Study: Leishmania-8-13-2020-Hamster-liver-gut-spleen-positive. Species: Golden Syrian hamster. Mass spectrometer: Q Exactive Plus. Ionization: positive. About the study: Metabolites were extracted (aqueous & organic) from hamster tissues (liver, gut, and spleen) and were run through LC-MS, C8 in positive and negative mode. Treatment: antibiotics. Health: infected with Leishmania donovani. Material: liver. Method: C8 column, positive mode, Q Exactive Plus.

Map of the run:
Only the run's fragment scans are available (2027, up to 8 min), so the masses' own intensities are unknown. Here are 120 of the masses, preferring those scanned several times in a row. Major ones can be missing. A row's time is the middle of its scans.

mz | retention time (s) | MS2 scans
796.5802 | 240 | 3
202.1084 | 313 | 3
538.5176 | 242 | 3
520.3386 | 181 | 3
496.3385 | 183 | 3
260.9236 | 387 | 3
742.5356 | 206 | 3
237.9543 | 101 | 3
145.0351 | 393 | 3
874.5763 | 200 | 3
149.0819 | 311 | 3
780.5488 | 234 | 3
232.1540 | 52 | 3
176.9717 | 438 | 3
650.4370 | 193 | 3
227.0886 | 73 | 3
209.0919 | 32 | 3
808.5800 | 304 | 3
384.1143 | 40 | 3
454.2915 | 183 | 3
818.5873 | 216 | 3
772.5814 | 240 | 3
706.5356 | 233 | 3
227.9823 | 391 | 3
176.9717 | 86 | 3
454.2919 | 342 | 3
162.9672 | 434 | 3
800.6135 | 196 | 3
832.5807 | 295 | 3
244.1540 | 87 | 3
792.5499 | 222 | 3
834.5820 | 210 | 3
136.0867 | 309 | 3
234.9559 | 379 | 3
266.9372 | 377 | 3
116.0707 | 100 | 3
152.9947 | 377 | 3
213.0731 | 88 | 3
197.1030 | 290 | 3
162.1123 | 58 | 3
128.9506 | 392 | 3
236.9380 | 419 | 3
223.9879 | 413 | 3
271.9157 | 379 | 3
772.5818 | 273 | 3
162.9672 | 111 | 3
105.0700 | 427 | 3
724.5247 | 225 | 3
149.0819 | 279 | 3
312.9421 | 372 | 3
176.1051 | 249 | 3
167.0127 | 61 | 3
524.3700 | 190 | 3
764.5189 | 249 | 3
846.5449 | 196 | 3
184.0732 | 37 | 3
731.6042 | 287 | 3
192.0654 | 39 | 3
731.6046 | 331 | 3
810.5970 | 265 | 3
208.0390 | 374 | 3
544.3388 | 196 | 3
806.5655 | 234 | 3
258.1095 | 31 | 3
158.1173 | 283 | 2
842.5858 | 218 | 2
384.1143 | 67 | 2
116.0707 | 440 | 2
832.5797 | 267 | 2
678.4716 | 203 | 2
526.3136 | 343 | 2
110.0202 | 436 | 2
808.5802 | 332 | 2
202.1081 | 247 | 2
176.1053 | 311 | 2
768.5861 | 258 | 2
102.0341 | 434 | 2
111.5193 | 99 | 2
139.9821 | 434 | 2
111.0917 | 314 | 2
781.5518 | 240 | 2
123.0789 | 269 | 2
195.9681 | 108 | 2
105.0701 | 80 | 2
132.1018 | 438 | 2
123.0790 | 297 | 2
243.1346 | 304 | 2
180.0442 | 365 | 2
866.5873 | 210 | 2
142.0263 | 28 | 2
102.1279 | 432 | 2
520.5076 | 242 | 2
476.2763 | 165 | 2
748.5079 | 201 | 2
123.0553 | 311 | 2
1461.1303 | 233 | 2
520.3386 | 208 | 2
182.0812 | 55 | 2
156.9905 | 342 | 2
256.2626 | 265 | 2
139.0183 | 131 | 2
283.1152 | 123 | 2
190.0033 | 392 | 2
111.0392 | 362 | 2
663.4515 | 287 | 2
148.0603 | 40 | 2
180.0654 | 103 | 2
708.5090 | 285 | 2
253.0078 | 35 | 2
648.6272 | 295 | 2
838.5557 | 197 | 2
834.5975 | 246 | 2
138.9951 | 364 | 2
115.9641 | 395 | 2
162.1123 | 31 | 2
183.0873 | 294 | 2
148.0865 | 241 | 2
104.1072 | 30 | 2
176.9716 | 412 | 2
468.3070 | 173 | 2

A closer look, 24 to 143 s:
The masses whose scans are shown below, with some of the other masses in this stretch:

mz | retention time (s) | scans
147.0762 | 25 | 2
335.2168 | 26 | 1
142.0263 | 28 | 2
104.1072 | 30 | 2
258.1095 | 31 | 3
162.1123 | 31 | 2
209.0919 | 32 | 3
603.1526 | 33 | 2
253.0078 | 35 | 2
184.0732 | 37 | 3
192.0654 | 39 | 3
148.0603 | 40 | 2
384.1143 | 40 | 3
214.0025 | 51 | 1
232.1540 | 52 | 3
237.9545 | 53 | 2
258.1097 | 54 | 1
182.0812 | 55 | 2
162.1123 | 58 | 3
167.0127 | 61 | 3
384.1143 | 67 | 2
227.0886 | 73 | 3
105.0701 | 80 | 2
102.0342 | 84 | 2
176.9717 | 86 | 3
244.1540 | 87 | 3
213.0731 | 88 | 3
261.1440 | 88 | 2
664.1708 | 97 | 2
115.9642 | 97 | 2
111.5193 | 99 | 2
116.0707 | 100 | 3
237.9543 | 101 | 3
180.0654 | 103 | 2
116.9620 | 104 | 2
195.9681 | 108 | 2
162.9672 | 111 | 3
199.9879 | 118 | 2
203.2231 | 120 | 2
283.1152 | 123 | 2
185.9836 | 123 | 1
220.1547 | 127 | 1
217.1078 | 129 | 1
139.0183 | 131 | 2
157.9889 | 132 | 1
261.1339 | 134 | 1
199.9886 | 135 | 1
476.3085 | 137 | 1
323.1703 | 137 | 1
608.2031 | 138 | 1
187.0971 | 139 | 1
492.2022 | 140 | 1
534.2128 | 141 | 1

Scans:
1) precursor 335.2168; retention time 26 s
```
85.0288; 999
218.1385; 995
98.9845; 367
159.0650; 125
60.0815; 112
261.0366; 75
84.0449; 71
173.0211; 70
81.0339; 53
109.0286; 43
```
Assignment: Small ions: 85.0288 C4H5O2+, 84.0449 C4H6NO+, 81.0339 C5H5O+, 60.0815 C3H10N+. Possible markers: 85.0288 (the acylcarnitine marker).

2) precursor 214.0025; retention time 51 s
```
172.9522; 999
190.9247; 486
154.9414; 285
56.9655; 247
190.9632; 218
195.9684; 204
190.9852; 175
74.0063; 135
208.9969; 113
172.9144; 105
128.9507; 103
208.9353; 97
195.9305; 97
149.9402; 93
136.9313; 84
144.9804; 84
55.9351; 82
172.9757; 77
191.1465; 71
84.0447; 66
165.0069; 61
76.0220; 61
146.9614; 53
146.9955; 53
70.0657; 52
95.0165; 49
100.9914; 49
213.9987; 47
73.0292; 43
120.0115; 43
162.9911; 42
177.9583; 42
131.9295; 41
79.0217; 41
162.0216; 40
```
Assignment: Likely inorganic or metal-containing ion. (p = 0.65)

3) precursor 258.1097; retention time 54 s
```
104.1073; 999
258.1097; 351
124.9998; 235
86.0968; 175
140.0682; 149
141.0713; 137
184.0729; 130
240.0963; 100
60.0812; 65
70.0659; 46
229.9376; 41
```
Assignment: Tentative formulas, best first: C8H21NO6P+ 0.82. Top candidate: [M+H]+ of C8H20NO6P. If C8H21NO6P+: assigned product ions: 184.0729 C5H15NO4P+, 124.9998 C2H6O4P+, 104.1073 C5H14NO+, 86.0968 C5H12N+, 70.0659 C4H8N+, 60.0812 C3H10N+. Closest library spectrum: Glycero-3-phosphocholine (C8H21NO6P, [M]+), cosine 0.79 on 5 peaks; too weak to name it.

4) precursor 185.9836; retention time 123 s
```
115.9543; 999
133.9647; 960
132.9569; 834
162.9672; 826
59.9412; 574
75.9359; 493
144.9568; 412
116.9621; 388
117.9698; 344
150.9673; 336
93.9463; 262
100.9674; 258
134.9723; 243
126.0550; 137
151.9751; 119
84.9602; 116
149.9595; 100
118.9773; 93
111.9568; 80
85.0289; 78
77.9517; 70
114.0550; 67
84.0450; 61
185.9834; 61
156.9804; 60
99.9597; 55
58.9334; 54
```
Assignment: Likely inorganic or metal-containing ion. (p = 0.80)

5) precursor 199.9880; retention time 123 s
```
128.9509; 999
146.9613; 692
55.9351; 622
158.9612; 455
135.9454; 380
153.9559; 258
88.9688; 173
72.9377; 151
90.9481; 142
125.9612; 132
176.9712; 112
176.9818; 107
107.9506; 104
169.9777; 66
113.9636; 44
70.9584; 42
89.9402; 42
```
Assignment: Likely inorganic or metal-containing ion. (p = 0.80)

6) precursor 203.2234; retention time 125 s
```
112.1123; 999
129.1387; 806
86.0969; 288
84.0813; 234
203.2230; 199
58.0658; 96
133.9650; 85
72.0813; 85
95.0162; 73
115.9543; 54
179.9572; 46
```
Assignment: Tentatively Spermine, NCCCNCCCCNCCCN (C10H26N4, [M+H]+). (p = 0.55). Likely class: Organonitrogen compounds.
Possible structures for C10H26N4 [M+H]+ (probability):
- 0.55 Spermine, NCCCNCCCCNCCCN
- 0.45 not listed
Peaks:
- 58.0658: C3H8N+
- 72.0813: C4H10N+
- 84.0813: C5H10N+
- 86.0969: C5H12N+
- 129.1387: C7H17N2+
- 203.2230: C10H27N4+ (precursor)

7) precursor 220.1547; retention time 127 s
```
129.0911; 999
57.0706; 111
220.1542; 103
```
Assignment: Best ion formula, uncertain: C10H22NO4+. (p = 0.80).
Peaks:
- 57.0706: C4H9+
- 129.0911: C7H13O2+
- 220.1542: C10H22NO4+ (precursor)

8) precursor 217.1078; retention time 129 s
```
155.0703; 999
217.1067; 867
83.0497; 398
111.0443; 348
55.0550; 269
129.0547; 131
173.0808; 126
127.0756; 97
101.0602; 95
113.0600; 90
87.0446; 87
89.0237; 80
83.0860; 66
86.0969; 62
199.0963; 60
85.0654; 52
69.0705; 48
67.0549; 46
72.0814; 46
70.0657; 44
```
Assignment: Ion C10H17O5+, likely [M+H]+ of C10H16O5; structure open. (p = 0.87).
Peaks:
- 55.0550: C4H7+
- 67.0549: C5H7+
- 69.0705: C5H9+
- 83.0497: C5H7O+
- 83.0860: C6H11+
- 85.0654: C5H9O+
- 87.0446: C4H7O2+
- 89.0237: C3H5O3+
- 101.0602: C5H9O2+
- 111.0443: C6H7O2+
- 113.0600: C6H9O2+
- 127.0756: C7H11O2+
- 129.0547: C6H9O3+
- 155.0703: C8H11O3+
- 173.0808: C8H13O4+
- 199.0963: C10H15O4+
- 217.1067: C10H17O5+ (precursor)

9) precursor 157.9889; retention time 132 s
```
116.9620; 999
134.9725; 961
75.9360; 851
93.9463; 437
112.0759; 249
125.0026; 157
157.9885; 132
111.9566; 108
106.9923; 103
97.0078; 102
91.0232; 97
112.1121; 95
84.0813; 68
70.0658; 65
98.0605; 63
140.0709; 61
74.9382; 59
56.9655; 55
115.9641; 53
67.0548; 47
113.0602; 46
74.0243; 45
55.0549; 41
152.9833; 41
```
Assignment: Not annotated.

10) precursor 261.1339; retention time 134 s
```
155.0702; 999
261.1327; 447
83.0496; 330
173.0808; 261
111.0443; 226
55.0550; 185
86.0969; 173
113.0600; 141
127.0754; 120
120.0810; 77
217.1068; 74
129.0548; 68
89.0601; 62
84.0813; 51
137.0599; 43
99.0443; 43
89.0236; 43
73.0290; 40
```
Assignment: Small ions: 120.0810 C8H10N+, 113.0600 C6H9O2+, 111.0443 C6H7O2+, 89.0601 C4H9O2+, 86.0969 C5H12N+, 84.0813 C5H10N+, 83.0496 C5H7O+, 55.0550 C4H7+. Possible markers: 86.0969 (leucine or isoleucine immonium).

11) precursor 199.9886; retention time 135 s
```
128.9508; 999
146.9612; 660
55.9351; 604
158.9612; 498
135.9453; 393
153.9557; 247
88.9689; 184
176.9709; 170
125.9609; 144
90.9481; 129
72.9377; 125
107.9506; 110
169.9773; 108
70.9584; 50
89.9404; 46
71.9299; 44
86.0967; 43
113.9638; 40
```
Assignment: Likely inorganic or metal-containing ion. (p = 0.80)

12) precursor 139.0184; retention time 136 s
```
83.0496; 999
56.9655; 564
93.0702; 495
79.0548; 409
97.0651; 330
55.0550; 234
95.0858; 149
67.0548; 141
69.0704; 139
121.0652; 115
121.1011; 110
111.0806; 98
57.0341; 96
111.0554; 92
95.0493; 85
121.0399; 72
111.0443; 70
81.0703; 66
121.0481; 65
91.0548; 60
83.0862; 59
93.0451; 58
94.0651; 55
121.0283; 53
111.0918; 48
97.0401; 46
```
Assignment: Likely calcium adduct ion: CaC4H7N2O+. A better scan would help confirm this. (p = 0.73)

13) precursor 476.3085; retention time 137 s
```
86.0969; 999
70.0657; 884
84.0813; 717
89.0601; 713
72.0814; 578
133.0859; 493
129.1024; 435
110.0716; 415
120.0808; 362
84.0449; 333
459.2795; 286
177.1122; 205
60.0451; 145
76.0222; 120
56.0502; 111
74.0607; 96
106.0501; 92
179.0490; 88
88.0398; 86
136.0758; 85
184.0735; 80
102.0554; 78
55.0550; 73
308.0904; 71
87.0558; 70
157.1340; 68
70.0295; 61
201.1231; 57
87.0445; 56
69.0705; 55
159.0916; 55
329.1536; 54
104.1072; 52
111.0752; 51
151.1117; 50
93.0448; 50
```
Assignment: Small ions: 159.0916 C10H11N2+, 157.1340 C8H17N2O+, 120.0808 C8H10N+, 110.0716 C5H8N3+, 106.0501 C3H8NO3+, 104.1072 C5H14NO+, 102.0554 C4H8NO2+, 89.0601 C4H9O2+, 88.0398 C3H6NO2+, 87.0558 C3H7N2O+, 87.0445 C4H7O2+, 86.0969 C5H12N+, 84.0813 C5H10N+, 84.0449 C4H6NO+, 74.0607 C3H8NO+, 72.0814 C4H10N+, 70.0657 C4H8N+, 70.0295 C3H4NO+, 69.0705 C5H9+, 60.0451 C2H6NO+, 56.0502 C3H6N+, 55.0550 C4H7+. Possible markers: 120.0808 (phenylalanine immonium), 110.0716 (histidine immonium), 89.0601 (polyethylene glycol unit).

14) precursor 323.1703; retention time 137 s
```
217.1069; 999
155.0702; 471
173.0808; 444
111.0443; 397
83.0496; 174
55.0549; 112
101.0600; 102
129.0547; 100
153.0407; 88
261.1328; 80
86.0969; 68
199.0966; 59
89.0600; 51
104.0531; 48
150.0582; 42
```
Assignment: [M+H]+ of C14H26O8, probably bis[2-(2-hydroxyethoxy)ethyl] hexanedioate, O=C(CCCCC(=O)OCCOCCO)OCCOCCO. (p = 0.71). Likely class: Fatty Acyls.
Possible structures for C14H26O8 [M+H]+ (probability):
- 0.71 bis[2-(2-hydroxyethoxy)ethyl] hexanedioate, O=C(CCCCC(=O)OCCOCCO)OCCOCCO
- 0.29 not listed
Peaks:
- 55.0549: C4H7+
- 83.0496: C5H7O+
- 89.0600: C4H9O2+ from *CCOCCO
- 101.0600: C5H9O2+
- 111.0443: C6H7O2+
- 129.0547: C6H9O3+
- 153.0407: C4H9O6+
- 155.0702: C8H11O3+
- 173.0808: C8H13O4+
- 217.1069: C10H17O5+ from *C(=O)CCCCC(=O)OCCOCCO
- 261.1328: C12H21O6+ from *CCOC(=O)CCCCC(=O)OCCOCCO

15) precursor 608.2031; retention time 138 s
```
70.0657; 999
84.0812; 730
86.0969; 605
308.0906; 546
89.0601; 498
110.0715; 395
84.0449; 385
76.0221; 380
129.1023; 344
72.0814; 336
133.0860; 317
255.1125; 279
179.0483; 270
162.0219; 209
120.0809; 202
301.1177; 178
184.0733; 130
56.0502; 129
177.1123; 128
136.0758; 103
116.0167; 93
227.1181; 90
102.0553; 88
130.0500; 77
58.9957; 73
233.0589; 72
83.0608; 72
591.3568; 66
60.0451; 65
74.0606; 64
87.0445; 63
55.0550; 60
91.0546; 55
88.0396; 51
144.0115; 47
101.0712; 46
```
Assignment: Small ions: 130.0500 C5H8NO3+, 120.0809 C8H10N+, 110.0715 C5H8N3+, 102.0553 C4H8NO2+, 91.0546 C7H7+, 89.0601 C4H9O2+, 88.0396 C3H6NO2+, 87.0445 C4H7O2+, 86.0969 C5H12N+, 84.0812 C5H10N+, 84.0449 C4H6NO+, 83.0608 C4H7N2+, 74.0606 C3H8NO+, 72.0814 C4H10N+, 70.0657 C4H8N+, 60.0451 C2H6NO+, 56.0502 C3H6N+, 55.0550 C4H7+. Possible markers: 120.0809 (phenylalanine immonium), 110.0715 (histidine immonium), 89.0601 (polyethylene glycol unit).

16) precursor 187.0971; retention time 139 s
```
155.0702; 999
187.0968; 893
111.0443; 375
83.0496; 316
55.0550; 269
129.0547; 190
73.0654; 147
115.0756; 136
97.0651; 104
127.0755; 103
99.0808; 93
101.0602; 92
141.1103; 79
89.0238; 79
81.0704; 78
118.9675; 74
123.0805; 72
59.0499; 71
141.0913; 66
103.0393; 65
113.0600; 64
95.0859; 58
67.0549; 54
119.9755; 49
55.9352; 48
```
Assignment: Ion C9H15O4+, likely [M+H]+ of C9H14O4; structure open. (p = 0.71).
Peaks:
- 55.0550: C4H7+
- 59.0499: C3H7O+
- 67.0549: C5H7+
- 73.0654: C4H9O+
- 81.0704: C6H9+
- 83.0496: C5H7O+
- 89.0238: C3H5O3+
- 95.0859: C7H11+
- 97.0651: C6H9O+
- 99.0808: C6H11O+
- 101.0602: C5H9O2+
- 103.0393: C4H7O3+
- 111.0443: C6H7O2+
- 113.0600: C6H9O2+
- 115.0756: C6H11O2+
- 123.0805: C8H11O+
- 127.0755: C7H11O2+
- 129.0547: C6H9O3+
- 141.0913: C8H13O2+
- 155.0702: C8H11O3+
- 187.0968: C9H15O4+ (precursor)

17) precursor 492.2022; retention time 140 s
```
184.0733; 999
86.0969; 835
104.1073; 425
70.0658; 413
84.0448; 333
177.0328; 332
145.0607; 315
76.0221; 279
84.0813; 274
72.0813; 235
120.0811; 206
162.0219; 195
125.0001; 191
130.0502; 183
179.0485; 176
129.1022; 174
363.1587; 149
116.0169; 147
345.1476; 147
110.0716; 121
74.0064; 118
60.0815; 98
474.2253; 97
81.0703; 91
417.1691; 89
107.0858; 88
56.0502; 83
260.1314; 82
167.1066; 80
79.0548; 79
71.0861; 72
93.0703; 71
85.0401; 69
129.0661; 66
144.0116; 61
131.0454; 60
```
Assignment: Small ions: 145.0607 C5H9N2O3+, 130.0502 C5H8NO3+, 129.0661 C5H9N2O2+, 120.0811 C8H10N+, 110.0716 C5H8N3+, 107.0858 C8H11+, 104.1073 C5H14NO+, 93.0703 C7H9+, 86.0969 C5H12N+, 85.0401 C3H5N2O+, 84.0813 C5H10N+, 84.0448 C4H6NO+, 81.0703 C6H9+, 79.0548 C6H7+, 72.0813 C4H10N+, 71.0861 C5H11+, 70.0658 C4H8N+, 60.0815 C3H10N+, 56.0502 C3H6N+. Possible markers: 120.0811 (phenylalanine immonium), 104.1073 (choline), 84.0813 (lysine or pipecolate immonium).

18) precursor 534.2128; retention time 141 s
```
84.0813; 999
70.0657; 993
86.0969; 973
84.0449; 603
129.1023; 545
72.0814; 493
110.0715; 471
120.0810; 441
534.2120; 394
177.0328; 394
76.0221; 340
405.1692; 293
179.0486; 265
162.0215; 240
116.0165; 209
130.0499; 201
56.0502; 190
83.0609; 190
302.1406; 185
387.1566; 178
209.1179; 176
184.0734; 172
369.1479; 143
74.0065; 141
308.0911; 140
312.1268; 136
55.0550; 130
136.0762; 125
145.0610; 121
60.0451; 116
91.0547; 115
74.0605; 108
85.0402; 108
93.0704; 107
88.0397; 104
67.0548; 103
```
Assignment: Small ions: 145.0610 C5H9N2O3+, 136.0762 C8H10NO+, 130.0499 C5H8NO3+, 120.0810 C8H10N+, 110.0715 C5H8N3+, 93.0704 C7H9+, 91.0547 C7H7+, 88.0397 C3H6NO2+, 86.0969 C5H12N+, 85.0402 C3H5N2O+, 84.0813 C5H10N+, 84.0449 C4H6NO+, 83.0609 C4H7N2+, 74.0605 C3H8NO+, 72.0814 C4H10N+, 70.0657 C4H8N+, 67.0548 C5H7+, 60.0451 C2H6NO+, 56.0502 C3H6N+, 55.0550 C4H7+. Possible markers: 120.0810 (phenylalanine immonium), 110.0715 (histidine immonium), 84.0813 (lysine or pipecolate immonium).

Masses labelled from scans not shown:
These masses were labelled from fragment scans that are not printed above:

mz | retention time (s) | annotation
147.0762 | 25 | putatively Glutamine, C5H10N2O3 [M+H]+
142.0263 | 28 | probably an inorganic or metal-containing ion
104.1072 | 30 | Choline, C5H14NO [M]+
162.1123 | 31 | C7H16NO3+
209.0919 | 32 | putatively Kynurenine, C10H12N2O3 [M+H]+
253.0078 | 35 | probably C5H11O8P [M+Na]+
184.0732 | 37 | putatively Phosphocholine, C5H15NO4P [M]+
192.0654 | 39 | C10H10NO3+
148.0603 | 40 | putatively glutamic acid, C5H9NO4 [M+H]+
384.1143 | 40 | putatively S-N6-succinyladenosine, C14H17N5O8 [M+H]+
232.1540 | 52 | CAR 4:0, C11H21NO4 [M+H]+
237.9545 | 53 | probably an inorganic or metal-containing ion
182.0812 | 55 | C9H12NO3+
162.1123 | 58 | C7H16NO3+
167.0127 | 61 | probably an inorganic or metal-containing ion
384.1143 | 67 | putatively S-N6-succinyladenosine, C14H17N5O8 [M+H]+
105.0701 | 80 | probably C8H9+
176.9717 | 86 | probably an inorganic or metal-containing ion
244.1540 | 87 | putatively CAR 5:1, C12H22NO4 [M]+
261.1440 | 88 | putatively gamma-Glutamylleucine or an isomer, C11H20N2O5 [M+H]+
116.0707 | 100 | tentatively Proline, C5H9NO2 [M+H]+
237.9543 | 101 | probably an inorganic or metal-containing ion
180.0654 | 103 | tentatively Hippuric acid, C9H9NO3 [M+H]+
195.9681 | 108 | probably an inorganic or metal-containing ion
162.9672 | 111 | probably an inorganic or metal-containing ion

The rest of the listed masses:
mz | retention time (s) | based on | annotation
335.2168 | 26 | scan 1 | unknown
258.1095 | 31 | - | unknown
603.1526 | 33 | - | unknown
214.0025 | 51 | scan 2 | probably an inorganic or metal-containing ion
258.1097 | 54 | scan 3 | unknown
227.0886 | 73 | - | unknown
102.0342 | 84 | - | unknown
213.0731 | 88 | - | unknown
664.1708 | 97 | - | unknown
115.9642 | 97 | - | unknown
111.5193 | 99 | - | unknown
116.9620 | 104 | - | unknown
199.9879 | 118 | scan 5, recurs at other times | probably an inorganic or metal-containing ion (perhaps background, or a peak's tail)
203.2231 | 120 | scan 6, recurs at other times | tentatively Spermine, C10H26N4 [M+H]+ (perhaps background, or a peak's tail)
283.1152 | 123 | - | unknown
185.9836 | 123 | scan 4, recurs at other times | probably an inorganic or metal-containing ion (perhaps background, or a peak's tail)
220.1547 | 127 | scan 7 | tentatively C10H22NO4+
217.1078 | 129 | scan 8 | probably C10H16O5 [M+H]+
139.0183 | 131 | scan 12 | probably a calcium adduct ion
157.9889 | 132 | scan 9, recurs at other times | unknown (perhaps background, or a peak's tail)
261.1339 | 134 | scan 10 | unknown
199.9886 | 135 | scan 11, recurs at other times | probably an inorganic or metal-containing ion (perhaps background, or a peak's tail)
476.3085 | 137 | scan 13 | unknown
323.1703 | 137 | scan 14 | likely bis[2-(2-hydroxyethoxy)ethyl] hexanedioate, C14H26O8 [M+H]+, usually a lab contaminant
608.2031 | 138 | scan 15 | unknown
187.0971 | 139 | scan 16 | probably C9H14O4 [M+H]+
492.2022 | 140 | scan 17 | unknown
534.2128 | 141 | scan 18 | unknown